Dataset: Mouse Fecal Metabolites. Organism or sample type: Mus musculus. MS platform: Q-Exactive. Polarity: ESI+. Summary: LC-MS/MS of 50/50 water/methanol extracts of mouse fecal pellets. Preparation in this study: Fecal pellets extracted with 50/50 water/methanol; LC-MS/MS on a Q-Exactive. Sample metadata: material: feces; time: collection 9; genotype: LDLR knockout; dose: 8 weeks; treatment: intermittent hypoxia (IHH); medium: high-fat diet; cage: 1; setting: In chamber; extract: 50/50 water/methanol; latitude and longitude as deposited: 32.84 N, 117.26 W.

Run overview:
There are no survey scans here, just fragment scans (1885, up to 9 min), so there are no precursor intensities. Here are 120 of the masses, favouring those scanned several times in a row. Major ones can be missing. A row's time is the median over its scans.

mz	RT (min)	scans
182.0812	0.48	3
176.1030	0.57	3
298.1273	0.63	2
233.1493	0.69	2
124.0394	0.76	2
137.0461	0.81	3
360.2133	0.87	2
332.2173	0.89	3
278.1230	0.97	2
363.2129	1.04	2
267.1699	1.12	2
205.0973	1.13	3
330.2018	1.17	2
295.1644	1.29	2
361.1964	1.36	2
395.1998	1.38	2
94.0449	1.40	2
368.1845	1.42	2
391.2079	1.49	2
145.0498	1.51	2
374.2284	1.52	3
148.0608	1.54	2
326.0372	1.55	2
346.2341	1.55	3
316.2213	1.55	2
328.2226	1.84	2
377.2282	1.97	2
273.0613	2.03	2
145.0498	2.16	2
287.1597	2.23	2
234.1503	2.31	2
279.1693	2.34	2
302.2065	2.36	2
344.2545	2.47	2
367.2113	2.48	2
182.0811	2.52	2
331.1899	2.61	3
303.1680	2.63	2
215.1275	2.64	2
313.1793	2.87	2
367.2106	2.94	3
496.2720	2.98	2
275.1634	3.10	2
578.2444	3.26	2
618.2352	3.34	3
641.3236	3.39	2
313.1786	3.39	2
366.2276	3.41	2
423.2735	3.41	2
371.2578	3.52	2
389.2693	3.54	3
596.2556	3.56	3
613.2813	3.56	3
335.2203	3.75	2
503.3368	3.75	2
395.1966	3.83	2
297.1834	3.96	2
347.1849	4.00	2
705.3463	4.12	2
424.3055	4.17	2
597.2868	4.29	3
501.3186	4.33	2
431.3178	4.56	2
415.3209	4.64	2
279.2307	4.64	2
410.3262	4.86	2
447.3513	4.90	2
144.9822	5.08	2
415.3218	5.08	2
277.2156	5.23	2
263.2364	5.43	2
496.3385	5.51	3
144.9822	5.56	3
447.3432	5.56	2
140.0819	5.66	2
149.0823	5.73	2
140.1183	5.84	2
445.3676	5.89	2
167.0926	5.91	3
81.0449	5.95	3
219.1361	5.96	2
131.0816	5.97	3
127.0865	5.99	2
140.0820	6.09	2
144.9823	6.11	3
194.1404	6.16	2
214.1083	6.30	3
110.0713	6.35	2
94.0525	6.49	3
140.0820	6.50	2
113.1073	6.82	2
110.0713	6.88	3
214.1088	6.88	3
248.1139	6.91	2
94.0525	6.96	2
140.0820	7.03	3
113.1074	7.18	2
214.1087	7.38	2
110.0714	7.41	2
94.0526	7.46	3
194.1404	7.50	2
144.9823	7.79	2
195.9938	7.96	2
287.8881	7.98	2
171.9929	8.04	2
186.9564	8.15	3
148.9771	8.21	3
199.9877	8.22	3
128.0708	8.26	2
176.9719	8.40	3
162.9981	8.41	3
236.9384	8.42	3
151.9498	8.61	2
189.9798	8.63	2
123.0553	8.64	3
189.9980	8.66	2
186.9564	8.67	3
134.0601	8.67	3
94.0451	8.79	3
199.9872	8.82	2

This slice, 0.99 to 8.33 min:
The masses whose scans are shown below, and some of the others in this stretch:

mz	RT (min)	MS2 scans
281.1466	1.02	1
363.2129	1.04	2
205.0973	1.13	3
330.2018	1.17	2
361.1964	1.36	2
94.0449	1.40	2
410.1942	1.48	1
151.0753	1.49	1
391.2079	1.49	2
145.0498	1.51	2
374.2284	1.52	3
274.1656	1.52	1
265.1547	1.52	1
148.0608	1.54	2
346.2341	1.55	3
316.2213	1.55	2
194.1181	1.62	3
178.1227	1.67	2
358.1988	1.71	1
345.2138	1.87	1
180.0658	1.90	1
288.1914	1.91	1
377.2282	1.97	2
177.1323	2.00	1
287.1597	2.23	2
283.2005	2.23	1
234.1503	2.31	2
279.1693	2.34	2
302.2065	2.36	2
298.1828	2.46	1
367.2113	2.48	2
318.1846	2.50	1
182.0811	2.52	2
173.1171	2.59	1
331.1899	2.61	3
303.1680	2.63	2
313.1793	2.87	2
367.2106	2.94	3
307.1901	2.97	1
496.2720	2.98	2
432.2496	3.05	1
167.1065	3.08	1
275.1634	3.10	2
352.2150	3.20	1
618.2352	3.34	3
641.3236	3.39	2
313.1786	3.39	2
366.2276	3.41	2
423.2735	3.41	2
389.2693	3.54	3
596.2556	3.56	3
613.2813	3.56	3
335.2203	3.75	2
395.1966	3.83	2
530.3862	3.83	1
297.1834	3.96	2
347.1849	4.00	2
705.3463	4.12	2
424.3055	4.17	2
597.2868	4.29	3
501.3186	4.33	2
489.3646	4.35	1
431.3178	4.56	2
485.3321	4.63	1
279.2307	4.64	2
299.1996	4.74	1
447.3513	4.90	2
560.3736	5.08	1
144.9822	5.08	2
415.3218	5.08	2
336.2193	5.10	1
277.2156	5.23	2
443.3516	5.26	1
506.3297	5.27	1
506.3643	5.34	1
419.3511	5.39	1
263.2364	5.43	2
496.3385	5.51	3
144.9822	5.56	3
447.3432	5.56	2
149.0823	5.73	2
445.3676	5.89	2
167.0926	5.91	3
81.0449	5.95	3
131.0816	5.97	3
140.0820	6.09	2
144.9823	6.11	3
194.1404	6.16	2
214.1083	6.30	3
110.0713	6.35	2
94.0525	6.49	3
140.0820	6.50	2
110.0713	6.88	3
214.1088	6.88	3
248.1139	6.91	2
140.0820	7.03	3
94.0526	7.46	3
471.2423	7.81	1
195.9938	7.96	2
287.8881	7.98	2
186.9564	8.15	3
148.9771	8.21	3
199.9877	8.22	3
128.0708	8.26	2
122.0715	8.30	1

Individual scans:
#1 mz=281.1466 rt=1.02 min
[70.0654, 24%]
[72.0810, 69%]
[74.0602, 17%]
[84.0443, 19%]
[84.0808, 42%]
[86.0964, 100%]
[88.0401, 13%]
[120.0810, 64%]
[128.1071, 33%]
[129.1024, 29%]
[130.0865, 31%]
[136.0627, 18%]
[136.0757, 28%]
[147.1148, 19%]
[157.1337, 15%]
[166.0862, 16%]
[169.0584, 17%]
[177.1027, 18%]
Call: The ion is C12H22N2NaO4+. Another ion of the same compound would help confirm this. Estimated probability 0.95.
Annotated peaks:
- 70.0654 = C4H8N+
- 72.0810 = C4H10N+
- 74.0602 = C3H8NO+
- 84.0443 = C4H6NO+
- 84.0808 = C5H10N+
- 86.0964 = C5H12N+
- 88.0401 = C3H6NO2+
- 120.0810 = C8H10N+
- 128.1071 = C7H14NO+
- 129.1024 = C6H13N2O+
- 130.0865 = C6H12NO2+
- 136.0627 = C7H8N2O+•
- 136.0757 = C8H10NO+
- 157.1337 = C8H17N2O+
- 166.0862 = C9H12NO2+
- 169.0584 = C5H10N2NaO3+
- 177.1027 = C10H13N2O+

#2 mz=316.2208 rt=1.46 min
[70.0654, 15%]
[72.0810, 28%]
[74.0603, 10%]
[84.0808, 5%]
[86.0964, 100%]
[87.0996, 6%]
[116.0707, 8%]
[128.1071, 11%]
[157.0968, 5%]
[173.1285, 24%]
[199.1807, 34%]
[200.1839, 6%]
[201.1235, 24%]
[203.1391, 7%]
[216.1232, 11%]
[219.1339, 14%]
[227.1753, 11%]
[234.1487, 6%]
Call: Likely formula C15H29N3O4 ([M+H]+, ion C15H30N3O4+). Estimated probability 0.97.
Annotated peaks:
- 70.0654 = C4H8N+
- 72.0810 = C4H10N+
- 74.0603 = C3H8NO+
- 84.0808 = C5H10N+
- 86.0964 = C5H12N+
- 116.0707 = C5H10NO2+
- 128.1071 = C7H14NO+
- 157.0968 = C7H13N2O2+
- 173.1285 = C8H17N2O2+
- 199.1807 = C11H23N2O+
- 201.1235 = C9H17N2O3+
- 203.1391 = C9H19N2O3+
- 216.1232 = C10H18NO4+
- 219.1339 = C9H19N2O4+ (loss of C6H11N)
- 227.1753 = C12H23N2O2+ (loss of C3H7NO2)
- 234.1487 = C14H20NO2+

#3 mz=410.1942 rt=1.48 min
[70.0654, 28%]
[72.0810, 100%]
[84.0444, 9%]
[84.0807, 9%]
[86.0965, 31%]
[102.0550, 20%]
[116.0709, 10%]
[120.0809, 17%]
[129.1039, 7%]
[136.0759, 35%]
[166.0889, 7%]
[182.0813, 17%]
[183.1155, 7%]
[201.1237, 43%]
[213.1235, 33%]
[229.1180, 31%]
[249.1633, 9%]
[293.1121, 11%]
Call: Likely formula C19H27N3O7 ([M+H]+, ion C19H28N3O7+). Estimated probability 1.00. Class: Polypeptides.
Annotated peaks:
- 70.0654 = C4H8N+
- 72.0810 = C4H10N+
- 84.0444 = C4H6NO+
- 84.0807 = C5H10N+
- 86.0965 = C5H12N+
- 102.0550 = C4H8NO2+
- 116.0709 = C5H10NO2+
- 120.0809 = C8H10N+
- 136.0759 = C8H10NO+
- 182.0813 = C9H12NO3+
- 201.1237 = C9H17N2O3+
- 213.1235 = C10H17N2O3+
- 229.1180 = C10H17N2O4+
- 293.1121 = C14H17N2O5+
Possible structures for C19H27N3O7 [M+H]+ (probability):
- Val-Glu-Tyr, CC(C)C(N)C(=O)NC(CCC(=O)O)C(=O)NC(Cc1ccc(O)cc1)C(=O)O (48%)
- Glu-Val-Tyr, CC(C)C(NC(=O)C(N)CCC(=O)O)C(=O)NC(Cc1ccc(O)cc1)C(=O)O (8%)
- something else (44%)

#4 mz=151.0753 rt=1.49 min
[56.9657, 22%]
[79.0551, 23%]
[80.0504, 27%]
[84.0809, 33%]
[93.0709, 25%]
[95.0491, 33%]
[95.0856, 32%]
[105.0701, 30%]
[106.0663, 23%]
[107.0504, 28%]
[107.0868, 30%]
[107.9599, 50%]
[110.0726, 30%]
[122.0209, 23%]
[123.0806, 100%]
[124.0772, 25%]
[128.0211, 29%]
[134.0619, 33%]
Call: Neutral losses: CO to 123.0806, CO2 to 107.0868, CH2O2 to 105.0701. Fragments with one fitting formula: 105.0701 C8H9+, 95.0856 C7H11+, 93.0709 C7H9+, 80.0504 C5H6N+, 79.0551 C6H7+. No formula scored well. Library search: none.

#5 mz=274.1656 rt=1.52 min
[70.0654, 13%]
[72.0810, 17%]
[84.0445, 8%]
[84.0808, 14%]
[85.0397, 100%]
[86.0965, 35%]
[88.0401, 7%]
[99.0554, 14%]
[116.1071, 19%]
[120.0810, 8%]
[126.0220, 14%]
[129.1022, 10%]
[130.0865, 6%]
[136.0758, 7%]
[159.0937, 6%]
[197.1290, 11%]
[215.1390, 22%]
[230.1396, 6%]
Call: Fragments with one fitting formula: 99.0554 C4H7N2O+, 88.0401 C3H6NO2+, 86.0965 C5H12N+, 85.0397 C3H5N2O+, 84.0808 C5H10N+, 84.0445 C4H6NO+, 72.0810 C4H10N+, 70.0654 C4H8N+. Candidate ion formulas, none certain: C14H20N5O+, score 0.09. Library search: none.

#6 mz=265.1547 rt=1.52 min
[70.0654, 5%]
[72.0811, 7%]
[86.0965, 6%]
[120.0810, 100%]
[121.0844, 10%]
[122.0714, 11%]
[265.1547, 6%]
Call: Phenylalanylvaline, C14H20N2O3, [M+H]+, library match (level 2). SMILES CC(C)C(NC(=O)C(N)Cc1ccccc1)C(=O)O. Compound class: Carboxylic acids and derivatives.
Annotated peaks:
- 70.0654 = C4H8N+
- 72.0811 = C4H10N+ valine immonium
- 86.0965 = C5H12N+
- 120.0810 = C8H10N+ phenylalanine immonium
- 265.1547 = C14H21N2O3+ (precursor)

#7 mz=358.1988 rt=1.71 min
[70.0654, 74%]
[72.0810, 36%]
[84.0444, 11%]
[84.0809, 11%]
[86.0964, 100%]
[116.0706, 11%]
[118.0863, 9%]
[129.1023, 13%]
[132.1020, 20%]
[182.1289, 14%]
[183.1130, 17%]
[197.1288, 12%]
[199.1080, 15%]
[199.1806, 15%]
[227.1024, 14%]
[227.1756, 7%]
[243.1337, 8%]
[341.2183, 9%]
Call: Likely formula C16H27N3O6 ([M+H]+, ion C16H28N3O6+). Estimated probability 0.99. Class: Carboxylic acids and derivatives.
Annotated peaks:
- 70.0654 = C4H8N+
- 72.0810 = C4H10N+
- 84.0444 = C4H6NO+
- 84.0809 = C5H10N+
- 86.0964 = C5H12N+
- 116.0706 = C5H10NO2+
- 118.0863 = C5H12NO2+
- 129.1023 = C6H13N2O+
- 132.1020 = C6H14NO2+
- 182.1289 = C9H16N3O+
- 183.1130 = C9H15N2O2+
- 197.1288 = C10H17N2O2+
- 199.1080 = C9H15N2O3+
- 199.1806 = C11H23N2O+
- 227.1024 = C10H15N2O4+
- 227.1756 = C12H23N2O2+
- 243.1337 = C11H19N2O4+

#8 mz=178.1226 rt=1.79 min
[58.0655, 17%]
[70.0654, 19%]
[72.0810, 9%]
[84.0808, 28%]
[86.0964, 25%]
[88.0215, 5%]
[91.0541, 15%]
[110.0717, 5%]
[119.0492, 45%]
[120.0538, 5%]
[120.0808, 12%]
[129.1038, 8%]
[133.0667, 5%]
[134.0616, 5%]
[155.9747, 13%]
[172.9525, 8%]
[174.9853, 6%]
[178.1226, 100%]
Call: The ion is C11H16NO+. Estimated probability 0.99. Class: Benzene and substituted derivatives.
Annotated peaks:
- 58.0655 = C3H8N+
- 70.0654 = C4H8N+
- 72.0810 = C4H10N+
- 84.0808 = C5H10N+ (loss of C6H6O)
- 86.0964 = C5H12N+ (loss of C6H4O)
- 91.0541 = C7H7+ (loss of C4H9NO)
- 119.0492 = C8H7O+ (loss of C3H9N)
- 120.0808 = C8H10N+ (loss of C3H6O)
- 178.1226 = C11H16NO+ (precursor)
Possible structures for C11H16NO [M]+ (probability):
- (2-formylphenyl)methyl-trimethylazanium, C[N+](C)(C)Cc1ccccc1C=O (28%)
- (3-formylphenyl)methyl-trimethylazanium, C[N+](C)(C)Cc1cccc(C=O)c1 (22%)
- trimethyl(phenacyl)azanium, C[N+](C)(C)CC(=O)c1ccccc1 (10%)
- something else (40%)

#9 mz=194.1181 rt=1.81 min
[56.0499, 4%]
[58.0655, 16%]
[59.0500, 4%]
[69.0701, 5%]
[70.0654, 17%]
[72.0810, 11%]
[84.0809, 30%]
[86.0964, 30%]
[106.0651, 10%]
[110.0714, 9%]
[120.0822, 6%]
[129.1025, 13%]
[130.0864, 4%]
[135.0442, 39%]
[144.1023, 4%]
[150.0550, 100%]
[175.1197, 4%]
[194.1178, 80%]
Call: The ion is C11H16NO2+. Estimated probability 0.99.
Annotated peaks:
- 56.0499 = C3H6N+
- 58.0655 = C3H8N+
- 59.0500 = C3H7O+
- 69.0701 = C5H9+
- 70.0654 = C4H8N+
- 72.0810 = C4H10N+
- 84.0809 = C5H10N+
- 86.0964 = C5H12N+
- 106.0651 = C7H8N+ (loss of C4H8O2)
- 130.0864 = C6H12NO2+ (loss of C5H4)
- 135.0442 = C8H7O2+ (loss of C3H9N)
- 144.1023 = C7H14NO2+ (loss of C4H2)
- 150.0550 = C8H8NO2+ (loss of C3H8)
- 194.1178 = C11H16NO2+ (precursor)

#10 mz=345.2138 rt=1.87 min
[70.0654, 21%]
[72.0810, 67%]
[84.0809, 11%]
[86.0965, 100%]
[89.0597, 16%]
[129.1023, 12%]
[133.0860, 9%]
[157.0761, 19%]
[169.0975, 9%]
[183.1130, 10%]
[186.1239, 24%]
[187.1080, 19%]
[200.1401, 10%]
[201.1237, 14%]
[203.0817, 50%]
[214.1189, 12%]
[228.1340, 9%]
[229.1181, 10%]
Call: Likely formula C15H28N4O5 ([M+H]+, ion C15H29N4O5+). Estimated probability 0.98. Class: Polypeptides.
Annotated peaks:
- 70.0654 = C4H8N+
- 72.0810 = C4H10N+
- 84.0809 = C5H10N+
- 86.0965 = C5H12N+
- 89.0597 = C4H9O2+
- 129.1023 = C6H13N2O+
- 133.0860 = C6H13O3+
- 157.0761 = C10H9N2+
- 169.0975 = C8H13N2O2+
- 183.1130 = C9H15N2O2+
- 186.1239 = C8H16N3O2+
- 187.1080 = C8H15N2O3+
- 200.1401 = C9H18N3O2+
- 201.1237 = C9H17N2O3+
- 214.1189 = C9H16N3O3+
- 228.1340 = C10H18N3O3+
- 229.1181 = C10H17N2O4+
Possible structures for C15H28N4O5 [M+H]+ (probability):
- Leu-Asn-Val, CC(C)CC(N)C(=O)NC(CC(N)=O)C(=O)NC(C(=O)O)C(C)C (11%)
- Ile-Asn-Val, CCC(C)C(N)C(=O)NC(CC(N)=O)C(=O)NC(C(=O)O)C(C)C (10%)
- something else (79%)

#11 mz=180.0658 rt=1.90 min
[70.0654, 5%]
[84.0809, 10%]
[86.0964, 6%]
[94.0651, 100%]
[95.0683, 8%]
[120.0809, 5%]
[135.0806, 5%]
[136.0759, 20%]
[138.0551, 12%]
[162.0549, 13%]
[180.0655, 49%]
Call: 4-Acetamidobenzoic acid, CC(=O)Nc1ccc(C(=O)O)cc1; C9H9NO3, [M+H]+. No standard was run. Estimated probability 0.98. Class: Benzene and substituted derivatives.
Annotated peaks:
- 94.0651 = C6H8N+ (loss of C3H2O3)
- 136.0759 = C8H10NO+ (loss of CO2)
- 138.0551 = C7H8NO2+ (loss of C2H2O)
- 162.0549 = C9H8NO2+ (loss of H2O)
- 180.0655 = C9H10NO3+ (precursor)
Possible structures for C9H9NO3 [M+H]+ (probability):
- 4-Acetamidobenzoic acid, CC(=O)Nc1ccc(C(=O)O)cc1 (98%)
- something else (2%)

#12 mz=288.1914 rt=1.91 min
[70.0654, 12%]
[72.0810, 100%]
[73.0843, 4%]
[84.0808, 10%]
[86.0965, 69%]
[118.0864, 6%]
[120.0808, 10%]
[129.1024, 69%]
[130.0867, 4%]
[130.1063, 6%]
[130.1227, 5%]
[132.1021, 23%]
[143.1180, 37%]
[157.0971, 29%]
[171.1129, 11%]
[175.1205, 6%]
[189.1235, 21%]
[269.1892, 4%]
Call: Likely formula C13H25N3O4 ([M+H]+, ion C13H26N3O4+). Estimated probability 0.97. Class: Polypeptides.
Annotated peaks:
- 70.0654 = C4H8N+
- 72.0810 = C4H10N+
- 84.0808 = C5H10N+
- 86.0965 = C5H12N+
- 118.0864 = C5H12NO2+
- 120.0808 = C8H10N+
- 129.1024 = C6H13N2O+
- 130.0867 = C6H12NO2+
- 130.1227 = C7H16NO+
- 132.1021 = C6H14NO2+
- 143.1180 = C7H15N2O+
- 157.0971 = C7H13N2O2+
- 171.1129 = C8H15N2O2+
- 189.1235 = C8H17N2O3+ (loss of C5H9NO)
Possible structures for C13H25N3O4 [M+H]+ (probability):
- Val-Gly-Ile, CCC(C)C(NC(=O)CNC(=O)C(N)C(C)C)C(=O)O (36%)
- Val-Gly-Leu, CC(C)CC(NC(=O)CNC(=O)C(N)C(C)C)C(=O)O (9%)
- something else (55%)

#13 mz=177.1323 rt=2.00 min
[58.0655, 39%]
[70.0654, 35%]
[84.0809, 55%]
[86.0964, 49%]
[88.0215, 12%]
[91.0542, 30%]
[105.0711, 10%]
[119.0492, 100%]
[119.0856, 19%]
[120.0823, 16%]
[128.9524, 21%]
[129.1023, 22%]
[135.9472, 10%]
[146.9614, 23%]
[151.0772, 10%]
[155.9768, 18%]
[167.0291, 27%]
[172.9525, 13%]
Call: No formula scored well. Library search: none.

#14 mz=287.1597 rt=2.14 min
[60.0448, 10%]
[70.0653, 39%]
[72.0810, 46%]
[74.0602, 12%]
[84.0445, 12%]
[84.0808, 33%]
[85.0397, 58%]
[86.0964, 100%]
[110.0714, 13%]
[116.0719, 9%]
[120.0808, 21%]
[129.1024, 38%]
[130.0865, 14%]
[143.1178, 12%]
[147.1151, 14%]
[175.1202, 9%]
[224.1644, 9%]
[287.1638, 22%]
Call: The ion is C13H23N2O5+. Estimated probability 0.99.
Annotated peaks:
- 60.0448 = C2H6NO+
- 70.0653 = C4H8N+
- 72.0810 = C4H10N+
- 74.0602 = C3H8NO+
- 84.0445 = C4H6NO+
- 84.0808 = C5H10N+
- 85.0397 = C3H5N2O+
- 86.0964 = C5H12N+
- 120.0808 = C8H10N+
- 129.1024 = C6H13N2O+
- 130.0865 = C6H12NO2+
- 143.1178 = C7H15N2O+

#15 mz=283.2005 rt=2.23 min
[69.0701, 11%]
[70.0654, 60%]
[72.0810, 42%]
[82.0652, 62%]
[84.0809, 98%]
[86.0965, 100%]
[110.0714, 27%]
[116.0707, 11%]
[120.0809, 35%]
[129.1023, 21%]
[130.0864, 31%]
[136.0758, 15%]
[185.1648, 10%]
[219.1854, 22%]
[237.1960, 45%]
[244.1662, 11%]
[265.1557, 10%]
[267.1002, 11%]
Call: The ion is C15H27N2O3+. Estimated probability 0.99. Class: Carboxylic acids and derivatives.
Annotated peaks:
- 69.0701 = C5H9+
- 70.0654 = C4H8N+
- 72.0810 = C4H10N+
- 82.0652 = C5H8N+
- 84.0809 = C5H10N+
- 86.0965 = C5H12N+
- 116.0707 = C5H10NO2+
- 120.0809 = C8H10N+
- 129.1023 = C6H13N2O+
- 130.0864 = C6H12NO2+
- 136.0758 = C8H10NO+
- 185.1648 = C10H21N2O+ (loss of C5H6O2)
- 219.1854 = C14H23N2+ (loss of CH2O2 + H2O)
- 237.1960 = C14H25N2O+ (loss of CH2O2)

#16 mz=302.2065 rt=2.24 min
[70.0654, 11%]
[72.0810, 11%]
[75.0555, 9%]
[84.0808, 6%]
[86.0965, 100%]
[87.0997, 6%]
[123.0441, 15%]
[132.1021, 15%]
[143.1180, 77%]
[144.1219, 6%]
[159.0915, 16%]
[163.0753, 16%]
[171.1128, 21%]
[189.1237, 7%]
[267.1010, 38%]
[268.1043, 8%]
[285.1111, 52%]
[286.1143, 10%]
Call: Likely formula C14H27N3O4 ([M+H]+, ion C14H28N3O4+). Estimated probability 0.91.
Annotated peaks:
- 70.0654 = C4H8N+
- 72.0810 = C4H10N+
- 75.0555 = C2H7N2O+
- 84.0808 = C5H10N+
- 86.0965 = C5H12N+
- 123.0441 = C7H7O2+
- 132.1021 = C6H14NO2+
- 143.1180 = C7H15N2O+
- 159.0915 = C10H11N2+
- 163.0753 = C10H11O2+
- 171.1128 = C8H15N2O2+
- 189.1237 = C8H17N2O3+
Possible structures for C14H27N3O4 [M+H]+ (probability):
- Gly-Ile-Ile, CCC(C)C(NC(=O)C(NC(=O)CN)C(C)CC)C(=O)O (14%)
- something else (86%)

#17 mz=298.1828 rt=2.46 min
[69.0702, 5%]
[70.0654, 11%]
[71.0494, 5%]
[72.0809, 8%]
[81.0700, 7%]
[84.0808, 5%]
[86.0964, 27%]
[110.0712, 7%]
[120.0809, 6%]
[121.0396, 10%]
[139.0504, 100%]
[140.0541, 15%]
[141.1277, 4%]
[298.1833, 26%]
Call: Fragments with one fitting formula: 120.0809 C8H10N+, 86.0964 C5H12N+, 84.0808 C5H10N+, 81.0700 C6H9+, 72.0809 C4H10N+, 71.0494 C4H7O+, 70.0654 C4H8N+. No formula scored well. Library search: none.

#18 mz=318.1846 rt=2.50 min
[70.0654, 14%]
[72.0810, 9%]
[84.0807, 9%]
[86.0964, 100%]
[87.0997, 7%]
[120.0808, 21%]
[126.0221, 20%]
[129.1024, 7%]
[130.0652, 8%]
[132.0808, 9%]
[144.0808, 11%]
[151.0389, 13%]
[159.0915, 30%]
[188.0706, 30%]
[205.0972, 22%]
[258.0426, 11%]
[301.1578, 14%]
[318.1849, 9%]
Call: Neutral losses: NH3 to 301.1578. Fragments with one fitting formula: 144.0808 C10H10N+, 132.0808 C9H10N+, 130.0652 C9H8N+, 120.0808 C8H10N+, 86.0964 C5H12N+, 84.0807 C5H10N+, 72.0810 C4H10N+, 70.0654 C4H8N+. No formula scored well. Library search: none.

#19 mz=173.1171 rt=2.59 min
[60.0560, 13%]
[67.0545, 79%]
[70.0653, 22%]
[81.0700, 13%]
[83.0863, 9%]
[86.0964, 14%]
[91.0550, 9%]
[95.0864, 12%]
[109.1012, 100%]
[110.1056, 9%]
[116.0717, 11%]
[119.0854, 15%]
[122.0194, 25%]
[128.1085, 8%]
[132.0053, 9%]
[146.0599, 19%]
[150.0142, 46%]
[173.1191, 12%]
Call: Neutral losses: 3 H2O to 119.0854, CH2O2 + H2O to 109.1012. Fragments with one fitting formula: 109.1012 C8H13+, 95.0864 C7H11+, 83.0863 C6H11+, 81.0700 C6H9+, 67.0545 C5H7+. No formula scored well. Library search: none.

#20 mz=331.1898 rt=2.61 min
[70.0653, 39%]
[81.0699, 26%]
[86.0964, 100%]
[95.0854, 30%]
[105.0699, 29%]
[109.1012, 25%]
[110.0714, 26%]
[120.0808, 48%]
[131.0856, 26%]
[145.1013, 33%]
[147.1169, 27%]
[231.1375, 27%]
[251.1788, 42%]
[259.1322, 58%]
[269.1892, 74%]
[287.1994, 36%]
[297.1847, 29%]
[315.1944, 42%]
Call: Neutral losses: CO2 to 287.1994. Fragments with one fitting formula: 147.1169 C11H15+, 145.1013 C11H13+, 131.0856 C10H11+, 120.0808 C8H10N+, 109.1012 C8H13+, 105.0699 C8H9+, 95.0854 C7H11+, 86.0964 C5H12N+, 81.0699 C6H9+, 70.0653 C4H8N+. No formula scored well. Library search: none.

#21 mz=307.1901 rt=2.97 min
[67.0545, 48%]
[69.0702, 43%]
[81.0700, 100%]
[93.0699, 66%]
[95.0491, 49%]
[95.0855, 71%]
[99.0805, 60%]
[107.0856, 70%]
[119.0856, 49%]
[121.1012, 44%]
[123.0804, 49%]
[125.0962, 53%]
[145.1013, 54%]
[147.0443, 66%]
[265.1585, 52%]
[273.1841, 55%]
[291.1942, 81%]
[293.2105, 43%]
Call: Fragments with one fitting formula: 145.1013 C11H13+, 121.1012 C9H13+, 119.0856 C9H11+, 107.0856 C8H11+, 95.0855 C7H11+, 93.0699 C7H9+, 81.0700 C6H9+, 69.0702 C5H9+, 67.0545 C5H7+. No formula scored well. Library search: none.

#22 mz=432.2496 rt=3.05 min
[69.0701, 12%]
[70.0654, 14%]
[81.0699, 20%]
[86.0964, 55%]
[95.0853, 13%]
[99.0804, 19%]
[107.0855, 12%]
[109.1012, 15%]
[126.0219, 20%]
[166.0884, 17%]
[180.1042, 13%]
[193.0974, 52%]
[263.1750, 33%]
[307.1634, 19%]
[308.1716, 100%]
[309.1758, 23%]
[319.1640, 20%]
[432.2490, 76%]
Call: The ion is C23H34N3O5+. Another ion of the same compound would help confirm this. Estimated probability 0.90.
Annotated peaks:
- 69.0701 = C5H9+
- 70.0654 = C4H8N+
- 81.0699 = C6H9+
- 86.0964 = C5H12N+
- 95.0853 = C7H11+
- 99.0804 = C6H11O+
- 107.0855 = C8H11+
- 109.1012 = C8H13+
- 193.0974 = C10H13N2O2+
- 263.1750 = C15H23N2O2+
- 307.1634 = C16H23N2O4+
- 308.1716 = C16H24N2O4+•
- 319.1640 = C17H23N2O4+
- 432.2490 = C23H34N3O5+ (precursor)

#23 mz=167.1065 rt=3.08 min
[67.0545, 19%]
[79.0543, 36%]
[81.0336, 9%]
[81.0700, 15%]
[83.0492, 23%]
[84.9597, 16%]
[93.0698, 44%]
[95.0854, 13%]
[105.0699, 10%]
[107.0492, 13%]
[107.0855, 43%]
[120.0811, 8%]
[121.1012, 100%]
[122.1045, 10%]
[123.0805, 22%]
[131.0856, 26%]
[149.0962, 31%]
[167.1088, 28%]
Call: The ion is C10H15O2+. Estimated probability 1.00.
Annotated peaks:
- 67.0545 = C5H7+
- 79.0543 = C6H7+ (loss of C4H8O2)
- 81.0336 = C5H5O+ (loss of C5H10O)
- 81.0700 = C6H9+ (loss of C4H6O2)
- 83.0492 = C5H7O+ (loss of C5H8O)
- 93.0698 = C7H9+ (loss of C3H6O2)
- 95.0854 = C7H11+ (loss of C3H4O2)
- 105.0699 = C8H9+ (loss of C2H6O2)
- 107.0492 = C7H7O+ (loss of C3H8O)
- 107.0855 = C8H11+ (loss of C2H4O2)
- 121.1012 = C9H13+ (loss of CH2O2)
- 123.0805 = C8H11O+ (loss of C2H4O)
- 131.0856 = C10H11+ (loss of 2 H2O)
- 149.0962 = C10H13O+ (loss of H2O)

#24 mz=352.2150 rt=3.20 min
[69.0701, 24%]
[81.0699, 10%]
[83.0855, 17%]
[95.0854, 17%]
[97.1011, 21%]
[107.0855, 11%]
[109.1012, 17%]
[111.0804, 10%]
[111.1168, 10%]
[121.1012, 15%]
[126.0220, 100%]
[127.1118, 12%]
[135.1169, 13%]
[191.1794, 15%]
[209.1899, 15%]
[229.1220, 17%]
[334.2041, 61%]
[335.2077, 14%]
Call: Likely formula C16H33NO5S ([M+H]+, ion C16H34NO5S+). Estimated probability 0.95. Class: Fatty Acyls.
Annotated peaks:
- 69.0701 = C5H9+
- 81.0699 = C6H9+
- 83.0855 = C6H11+
- 95.0854 = C7H11+
- 97.1011 = C7H13+
- 107.0855 = C8H11+
- 109.1012 = C8H13+
- 111.0804 = C7H11O+
- 111.1168 = C8H15+
- 121.1012 = C9H13+
- 126.0220 = C2H8NO3S+
- 127.1118 = C8H15O+
- 135.1169 = C10H15+
- 191.1794 = C14H23+
- 209.1899 = C14H25O+
- 334.2041 = C16H32NO4S+ (loss of H2O)

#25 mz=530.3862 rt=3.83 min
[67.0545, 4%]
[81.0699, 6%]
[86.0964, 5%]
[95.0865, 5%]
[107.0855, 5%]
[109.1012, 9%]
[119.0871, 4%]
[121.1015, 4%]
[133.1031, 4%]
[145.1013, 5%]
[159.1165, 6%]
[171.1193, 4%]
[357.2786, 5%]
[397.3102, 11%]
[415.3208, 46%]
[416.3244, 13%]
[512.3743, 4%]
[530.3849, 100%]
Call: Fragments with one fitting formula: 159.1165 C12H15+, 145.1013 C11H13+, 121.1015 C9H13+, 109.1012 C8H13+, 107.0855 C8H11+, 95.0865 C7H11+, 86.0964 C5H12N+, 81.0699 C6H9+, 67.0545 C5H7+. No formula scored well. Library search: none.

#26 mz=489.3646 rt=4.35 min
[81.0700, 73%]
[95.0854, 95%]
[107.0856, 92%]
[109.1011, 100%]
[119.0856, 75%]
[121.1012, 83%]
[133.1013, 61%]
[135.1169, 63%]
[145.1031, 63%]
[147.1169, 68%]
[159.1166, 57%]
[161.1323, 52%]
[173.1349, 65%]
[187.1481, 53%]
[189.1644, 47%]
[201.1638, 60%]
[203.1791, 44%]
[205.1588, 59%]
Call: Fragments with one fitting formula: 161.1323 C12H17+, 159.1166 C12H15+, 147.1169 C11H15+, 135.1169 C10H15+, 133.1013 C10H13+, 121.1012 C9H13+, 119.0856 C9H11+, 109.1011 C8H13+, 107.0856 C8H11+, 95.0854 C7H11+, 81.0700 C6H9+. No formula scored well. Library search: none.

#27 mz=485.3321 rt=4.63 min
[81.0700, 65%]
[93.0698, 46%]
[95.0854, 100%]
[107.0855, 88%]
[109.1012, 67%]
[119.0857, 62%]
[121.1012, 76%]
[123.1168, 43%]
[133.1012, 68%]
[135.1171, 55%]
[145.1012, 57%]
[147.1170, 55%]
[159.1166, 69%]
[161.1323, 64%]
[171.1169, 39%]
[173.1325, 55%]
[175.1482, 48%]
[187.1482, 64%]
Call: Ion C27H46N2NaO4+; neutral C27H46N2O4, RDBE 6; structure open.
Annotated peaks:
- 81.0700 = C6H9+
- 93.0698 = C7H9+
- 95.0854 = C7H11+
- 107.0855 = C8H11+
- 109.1012 = C8H13+
- 119.0857 = C9H11+
- 121.1012 = C9H13+
- 123.1168 = C9H15+
- 133.1012 = C10H13+
- 135.1171 = C10H15+
- 145.1012 = C11H13+
- 147.1170 = C11H15+
- 159.1166 = C12H15+
- 161.1323 = C12H17+
- 171.1169 = C13H15+
- 173.1325 = C13H17+
- 175.1482 = C13H19+
- 187.1482 = C14H19+

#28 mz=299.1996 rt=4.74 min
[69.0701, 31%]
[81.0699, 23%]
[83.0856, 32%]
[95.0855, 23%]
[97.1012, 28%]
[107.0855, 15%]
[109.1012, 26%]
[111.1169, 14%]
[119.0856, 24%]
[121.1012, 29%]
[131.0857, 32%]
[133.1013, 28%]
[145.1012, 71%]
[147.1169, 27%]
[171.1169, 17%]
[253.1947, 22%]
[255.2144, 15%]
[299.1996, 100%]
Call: The ion is C20H27O2+. Estimated probability 1.00.
Annotated peaks:
- 69.0701 = C5H9+
- 81.0699 = C6H9+
- 83.0856 = C6H11+
- 95.0855 = C7H11+
- 97.1012 = C7H13+
- 107.0855 = C8H11+
- 109.1012 = C8H13+
- 111.1169 = C8H15+
- 119.0856 = C9H11+
- 121.1012 = C9H13+
- 131.0857 = C10H11+
- 133.1013 = C10H13+
- 145.1012 = C11H13+
- 147.1169 = C11H15+
- 171.1169 = C13H15+
- 253.1947 = C19H25+ (loss of CH2O2)
- 299.1996 = C20H27O2+ (precursor)
Possible structures for C20H28O3 [M+H-H2O]+ (probability):
- CC(C)(O)c1ccc2c(c1)CCC1C(C)(C(=O)O)CCCC21C (20%)
- something else (80%)

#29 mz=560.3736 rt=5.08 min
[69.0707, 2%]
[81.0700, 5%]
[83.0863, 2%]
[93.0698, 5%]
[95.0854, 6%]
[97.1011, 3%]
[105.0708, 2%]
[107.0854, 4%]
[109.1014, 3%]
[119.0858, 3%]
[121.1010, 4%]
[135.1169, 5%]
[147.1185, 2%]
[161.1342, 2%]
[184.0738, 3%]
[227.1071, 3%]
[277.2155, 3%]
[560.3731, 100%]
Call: Lipid: LPC 21:3 (C29H54NO7P, [M+H]+).
Annotated peaks:
- 69.0707 = C5H9+
- 81.0700 = C6H9+
- 83.0863 = C6H11+
- 93.0698 = C7H9+
- 95.0854 = C7H11+
- 97.1011 = C7H13+
- 105.0708 = C8H9+
- 107.0854 = C8H11+
- 109.1014 = C8H13+
- 119.0858 = C9H11+
- 121.1010 = C9H13+
- 135.1169 = C10H15+
- 184.0738 = C5H15NO4P+
- 227.1071 = C15H15O2+
- 277.2155 = C18H29O2+
- 560.3731 = C29H55NO7P+ (precursor)

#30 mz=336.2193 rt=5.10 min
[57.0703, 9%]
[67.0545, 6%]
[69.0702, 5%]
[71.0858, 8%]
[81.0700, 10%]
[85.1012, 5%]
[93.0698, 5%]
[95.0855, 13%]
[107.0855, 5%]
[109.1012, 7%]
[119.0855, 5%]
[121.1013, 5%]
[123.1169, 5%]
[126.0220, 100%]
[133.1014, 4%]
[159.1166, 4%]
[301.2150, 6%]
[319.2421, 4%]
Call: Likely formula C16H33NO4S ([M+H]+, ion C16H34NO4S+). Estimated probability 0.86.
Annotated peaks:
- 57.0703 = C4H9+
- 67.0545 = C5H7+
- 69.0702 = C5H9+
- 71.0858 = C5H11+
- 81.0700 = C6H9+
- 85.1012 = C6H13+
- 93.0698 = C7H9+
- 95.0855 = C7H11+
- 107.0855 = C8H11+
- 109.1012 = C8H13+
- 119.0855 = C9H11+
- 121.1013 = C9H13+
- 123.1169 = C9H15+
- 126.0220 = C2H8NO3S+
- 133.1014 = C10H13+
- 159.1166 = C12H15+
Possible structures for C16H33NO4S [M+H]+ (probability):
- N-tetradecanoyl-taurine, CCCCCCCCCCCCCC(=O)NCCS(=O)(=O)O (49%)
- something else (51%)

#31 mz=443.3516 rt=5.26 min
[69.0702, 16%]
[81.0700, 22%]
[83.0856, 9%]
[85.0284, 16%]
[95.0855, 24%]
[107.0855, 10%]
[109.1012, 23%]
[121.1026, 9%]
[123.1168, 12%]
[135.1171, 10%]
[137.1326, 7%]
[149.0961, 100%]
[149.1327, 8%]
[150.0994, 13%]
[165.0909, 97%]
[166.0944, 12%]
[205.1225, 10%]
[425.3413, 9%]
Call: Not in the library, but it fragments like 11-oxo-alpha-amyrin (CC1CCC2(C)CCC3(C)C(=CC(=O)C4C5(C)CCC(O)C(C)(C)C5CCC43C)C2C1C) offset by +1.9793 = +O -CH2. So [M+H]+ of C29H46O3. The formula is firmer than the structure.
Annotated peaks:
- 69.0702 = C5H9+
- 81.0700 = C6H9+
- 83.0856 = C6H11+
- 85.0284 = C4H5O2+
- 95.0855 = C7H11+
- 107.0855 = C8H11+
- 109.1012 = C8H13+
- 123.1168 = C9H15+
- 135.1171 = C10H15+
- 137.1326 = C10H17+
- 149.0961 = C10H13O+
- 149.1327 = C11H17+
- 165.0909 = C10H13O2+

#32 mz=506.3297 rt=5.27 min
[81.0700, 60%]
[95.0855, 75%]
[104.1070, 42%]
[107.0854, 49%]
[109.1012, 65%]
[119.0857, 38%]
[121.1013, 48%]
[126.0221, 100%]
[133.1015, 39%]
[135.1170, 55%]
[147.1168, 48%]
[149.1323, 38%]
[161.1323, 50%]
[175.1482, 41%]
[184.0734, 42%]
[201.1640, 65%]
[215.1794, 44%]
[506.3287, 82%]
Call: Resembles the [M+H-2H2O]+ spectrum of Taurochenodeoxycholic acid (CC(CCC(=O)NCCS(=O)(=O)O)C1CCC2C3C(O)CC4CC(O)CCC4(C)C3CCC12C, m/z 464.2829); the precursor differs by +C3H6. That gives C29H48NO4S+. The formula is firmer than the structure.
Annotated peaks:
- 81.0700 = C6H9+
- 95.0855 = C7H11+
- 107.0854 = C8H11+
- 109.1012 = C8H13+
- 119.0857 = C9H11+
- 121.1013 = C9H13+
- 126.0221 = C2H8NO3S+
- 133.1015 = C10H13+
- 135.1170 = C10H15+
- 147.1168 = C11H15+
- 149.1323 = C11H17+
- 161.1323 = C12H17+
- 175.1482 = C13H19+
- 201.1640 = C15H21+
- 215.1794 = C16H23+
- 506.3287 = C29H48NO4S+ (precursor)

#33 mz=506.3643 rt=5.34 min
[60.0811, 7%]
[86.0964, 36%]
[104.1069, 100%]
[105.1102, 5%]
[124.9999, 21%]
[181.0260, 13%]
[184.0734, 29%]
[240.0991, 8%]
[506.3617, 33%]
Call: Likely formula C26H52NO6P ([M+H]+, ion C26H53NO6P+). Estimated probability 0.92. Class: Glycerophospholipids.
Annotated peaks:
- 60.0811 = C3H10N+
- 86.0964 = C5H12N+
- 104.1069 = C5H14NO+
- 124.9999 = C2H6O4P+
- 181.0260 = C5H10O5P+
- 184.0734 = C5H15NO4P+
- 240.0991 = C8H19NO5P+
- 506.3617 = C26H53NO6P+ (precursor)

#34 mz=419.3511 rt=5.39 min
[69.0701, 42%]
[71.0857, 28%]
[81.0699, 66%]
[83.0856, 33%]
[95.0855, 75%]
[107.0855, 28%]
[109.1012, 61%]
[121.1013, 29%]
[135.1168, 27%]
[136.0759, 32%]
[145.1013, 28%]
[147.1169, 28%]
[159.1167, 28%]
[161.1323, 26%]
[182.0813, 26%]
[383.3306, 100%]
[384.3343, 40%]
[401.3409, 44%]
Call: The ion is C27H47O3+. Estimated probability 1.00. Class: Steroids and steroid derivatives.
Annotated peaks:
- 69.0701 = C5H9+
- 71.0857 = C5H11+
- 81.0699 = C6H9+
- 83.0856 = C6H11+
- 95.0855 = C7H11+
- 107.0855 = C8H11+
- 109.1012 = C8H13+
- 121.1013 = C9H13+
- 135.1168 = C10H15+
- 145.1013 = C11H13+
- 147.1169 = C11H15+
- 159.1167 = C12H15+
- 161.1323 = C12H17+
- 383.3306 = C27H43O+ (loss of 2 H2O)
- 401.3409 = C27H45O2+ (loss of H2O)

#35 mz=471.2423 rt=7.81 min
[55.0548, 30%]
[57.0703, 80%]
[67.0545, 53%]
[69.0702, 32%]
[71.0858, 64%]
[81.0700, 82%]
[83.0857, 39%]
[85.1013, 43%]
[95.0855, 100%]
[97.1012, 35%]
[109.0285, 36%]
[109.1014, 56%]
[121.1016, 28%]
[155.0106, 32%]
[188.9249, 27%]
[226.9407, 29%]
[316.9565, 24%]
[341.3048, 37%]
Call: Fragments with one fitting formula: 121.1016 C9H13+, 109.1014 C8H13+, 97.1012 C7H13+, 95.0855 C7H11+, 85.1013 C6H13+, 83.0857 C6H11+, 81.0700 C6H9+, 71.0858 C5H11+, 69.0702 C5H9+, 67.0545 C5H7+, 57.0703 C4H9+, 55.0548 C4H7+. Candidate ion formulas, none certain: C20H39O12+, score 0.28. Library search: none.

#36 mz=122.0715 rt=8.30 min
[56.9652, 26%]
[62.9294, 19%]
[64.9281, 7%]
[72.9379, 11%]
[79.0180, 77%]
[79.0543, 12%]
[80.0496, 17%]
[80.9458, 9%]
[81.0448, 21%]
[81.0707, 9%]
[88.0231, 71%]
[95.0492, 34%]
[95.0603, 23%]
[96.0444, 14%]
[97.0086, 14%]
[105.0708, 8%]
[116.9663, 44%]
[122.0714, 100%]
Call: Ion formula probably C6H8N3+. The call may need more than this one scan.

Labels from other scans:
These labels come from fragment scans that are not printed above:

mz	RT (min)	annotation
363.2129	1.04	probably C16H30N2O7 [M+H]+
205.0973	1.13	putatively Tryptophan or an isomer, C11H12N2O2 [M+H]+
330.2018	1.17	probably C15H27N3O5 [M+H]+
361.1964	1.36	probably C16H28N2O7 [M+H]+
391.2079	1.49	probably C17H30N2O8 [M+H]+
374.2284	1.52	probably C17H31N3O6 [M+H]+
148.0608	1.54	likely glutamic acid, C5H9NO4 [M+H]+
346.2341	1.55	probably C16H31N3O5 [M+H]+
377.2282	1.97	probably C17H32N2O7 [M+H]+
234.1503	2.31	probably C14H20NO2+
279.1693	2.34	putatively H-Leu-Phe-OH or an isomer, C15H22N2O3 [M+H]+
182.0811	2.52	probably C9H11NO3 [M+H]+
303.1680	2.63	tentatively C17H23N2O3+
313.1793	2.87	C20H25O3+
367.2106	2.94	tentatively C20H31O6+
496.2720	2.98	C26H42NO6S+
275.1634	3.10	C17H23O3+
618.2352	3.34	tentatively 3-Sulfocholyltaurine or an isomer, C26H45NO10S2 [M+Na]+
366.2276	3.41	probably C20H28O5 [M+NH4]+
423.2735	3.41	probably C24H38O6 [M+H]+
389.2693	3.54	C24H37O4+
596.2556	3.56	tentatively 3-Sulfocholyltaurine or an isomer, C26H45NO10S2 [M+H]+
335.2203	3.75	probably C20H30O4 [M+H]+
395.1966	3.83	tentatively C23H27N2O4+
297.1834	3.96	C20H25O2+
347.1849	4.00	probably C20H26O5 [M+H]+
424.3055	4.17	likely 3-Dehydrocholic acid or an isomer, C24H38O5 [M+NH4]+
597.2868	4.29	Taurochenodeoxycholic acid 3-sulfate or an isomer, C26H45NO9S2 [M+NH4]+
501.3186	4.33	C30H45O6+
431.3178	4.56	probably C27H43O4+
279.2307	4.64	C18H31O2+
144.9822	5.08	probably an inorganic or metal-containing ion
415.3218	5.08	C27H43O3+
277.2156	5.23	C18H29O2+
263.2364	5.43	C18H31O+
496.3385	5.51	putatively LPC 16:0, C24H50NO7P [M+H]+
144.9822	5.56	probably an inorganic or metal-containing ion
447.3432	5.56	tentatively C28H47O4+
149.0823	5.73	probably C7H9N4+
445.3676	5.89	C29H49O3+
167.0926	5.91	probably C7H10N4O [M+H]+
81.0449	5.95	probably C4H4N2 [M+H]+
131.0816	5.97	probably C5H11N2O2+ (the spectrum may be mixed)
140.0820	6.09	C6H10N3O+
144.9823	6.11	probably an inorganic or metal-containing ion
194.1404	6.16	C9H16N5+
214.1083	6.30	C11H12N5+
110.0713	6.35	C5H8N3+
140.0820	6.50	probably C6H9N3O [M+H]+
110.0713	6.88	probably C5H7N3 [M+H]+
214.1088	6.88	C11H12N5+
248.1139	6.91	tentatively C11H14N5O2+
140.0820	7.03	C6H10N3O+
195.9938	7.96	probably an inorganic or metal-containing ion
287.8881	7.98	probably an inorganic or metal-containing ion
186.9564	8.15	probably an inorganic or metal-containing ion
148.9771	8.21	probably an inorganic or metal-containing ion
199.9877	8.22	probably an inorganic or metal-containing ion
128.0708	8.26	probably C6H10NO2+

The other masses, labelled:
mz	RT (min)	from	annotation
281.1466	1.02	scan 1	probably C12H22N2NaO4+
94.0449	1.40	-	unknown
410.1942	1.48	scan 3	probably C19H27N3O7 [M+H]+
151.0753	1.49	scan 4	unknown
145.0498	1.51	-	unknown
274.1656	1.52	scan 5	unknown
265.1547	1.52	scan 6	putatively Phenylalanylvaline, C14H20N2O3 [M+H]+
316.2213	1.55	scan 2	probably C15H29N3O4 [M+H]+
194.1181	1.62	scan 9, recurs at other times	C11H16NO2+ (perhaps background, or a peak's tail)
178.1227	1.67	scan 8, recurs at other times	C11H16NO+ (perhaps background, or a peak's tail)
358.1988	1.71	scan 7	probably C16H27N3O6 [M+H]+
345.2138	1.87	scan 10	probably C15H28N4O5 [M+H]+
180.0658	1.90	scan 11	4-Acetamidobenzoic acid, C9H9NO3 [M+H]+
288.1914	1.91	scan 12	probably C13H25N3O4 [M+H]+
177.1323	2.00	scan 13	unknown
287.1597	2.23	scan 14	C13H23N2O5+
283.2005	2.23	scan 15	C15H27N2O3+
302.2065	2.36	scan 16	probably C14H27N3O4 [M+H]+
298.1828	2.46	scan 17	unknown
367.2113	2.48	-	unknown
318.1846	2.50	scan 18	unknown
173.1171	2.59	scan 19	unknown
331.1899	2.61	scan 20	unknown
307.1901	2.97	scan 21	unknown
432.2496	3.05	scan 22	probably C23H34N3O5+
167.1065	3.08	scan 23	C10H15O2+
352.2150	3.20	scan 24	probably C16H33NO5S [M+H]+
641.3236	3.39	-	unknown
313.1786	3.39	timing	probably [M+H-2H2O]+ of the molecule that gives 366.2276 (C20H28O5)
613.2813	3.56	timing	probably [M+NH4]+ of the molecule that gives 596.2556 (tentatively 3-Sulfocholyltaurine or an isomer)
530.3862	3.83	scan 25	unknown
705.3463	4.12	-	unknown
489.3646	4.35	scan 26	unknown
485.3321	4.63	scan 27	C27H46N2NaO4+
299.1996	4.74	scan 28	C20H27O2+
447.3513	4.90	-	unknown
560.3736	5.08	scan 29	LPC 21:3, C29H54NO7P [M+H]+
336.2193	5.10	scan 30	probably C16H33NO4S [M+H]+
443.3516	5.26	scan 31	probably C29H46O3 [M+H]+
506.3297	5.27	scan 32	C29H48NO4S+
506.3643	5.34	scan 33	probably C26H52NO6P [M+H]+
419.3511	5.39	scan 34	C27H47O3+
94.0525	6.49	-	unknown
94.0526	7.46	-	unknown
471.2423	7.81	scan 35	unknown
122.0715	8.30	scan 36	tentatively C6H8N3+

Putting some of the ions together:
- At 3.41 min, 2 masses probably come from one molecule, C20H28O5: 366.2276 [M+NH4]+ and 313.1786 [M+H-2H2O]+.
- At 3.56 min, 2 masses probably come from one molecule, tentatively 3-Sulfocholyltaurine or an isomer (C26H45NO10S2): 596.2556 [M+H]+ and 613.2813 [M+NH4]+.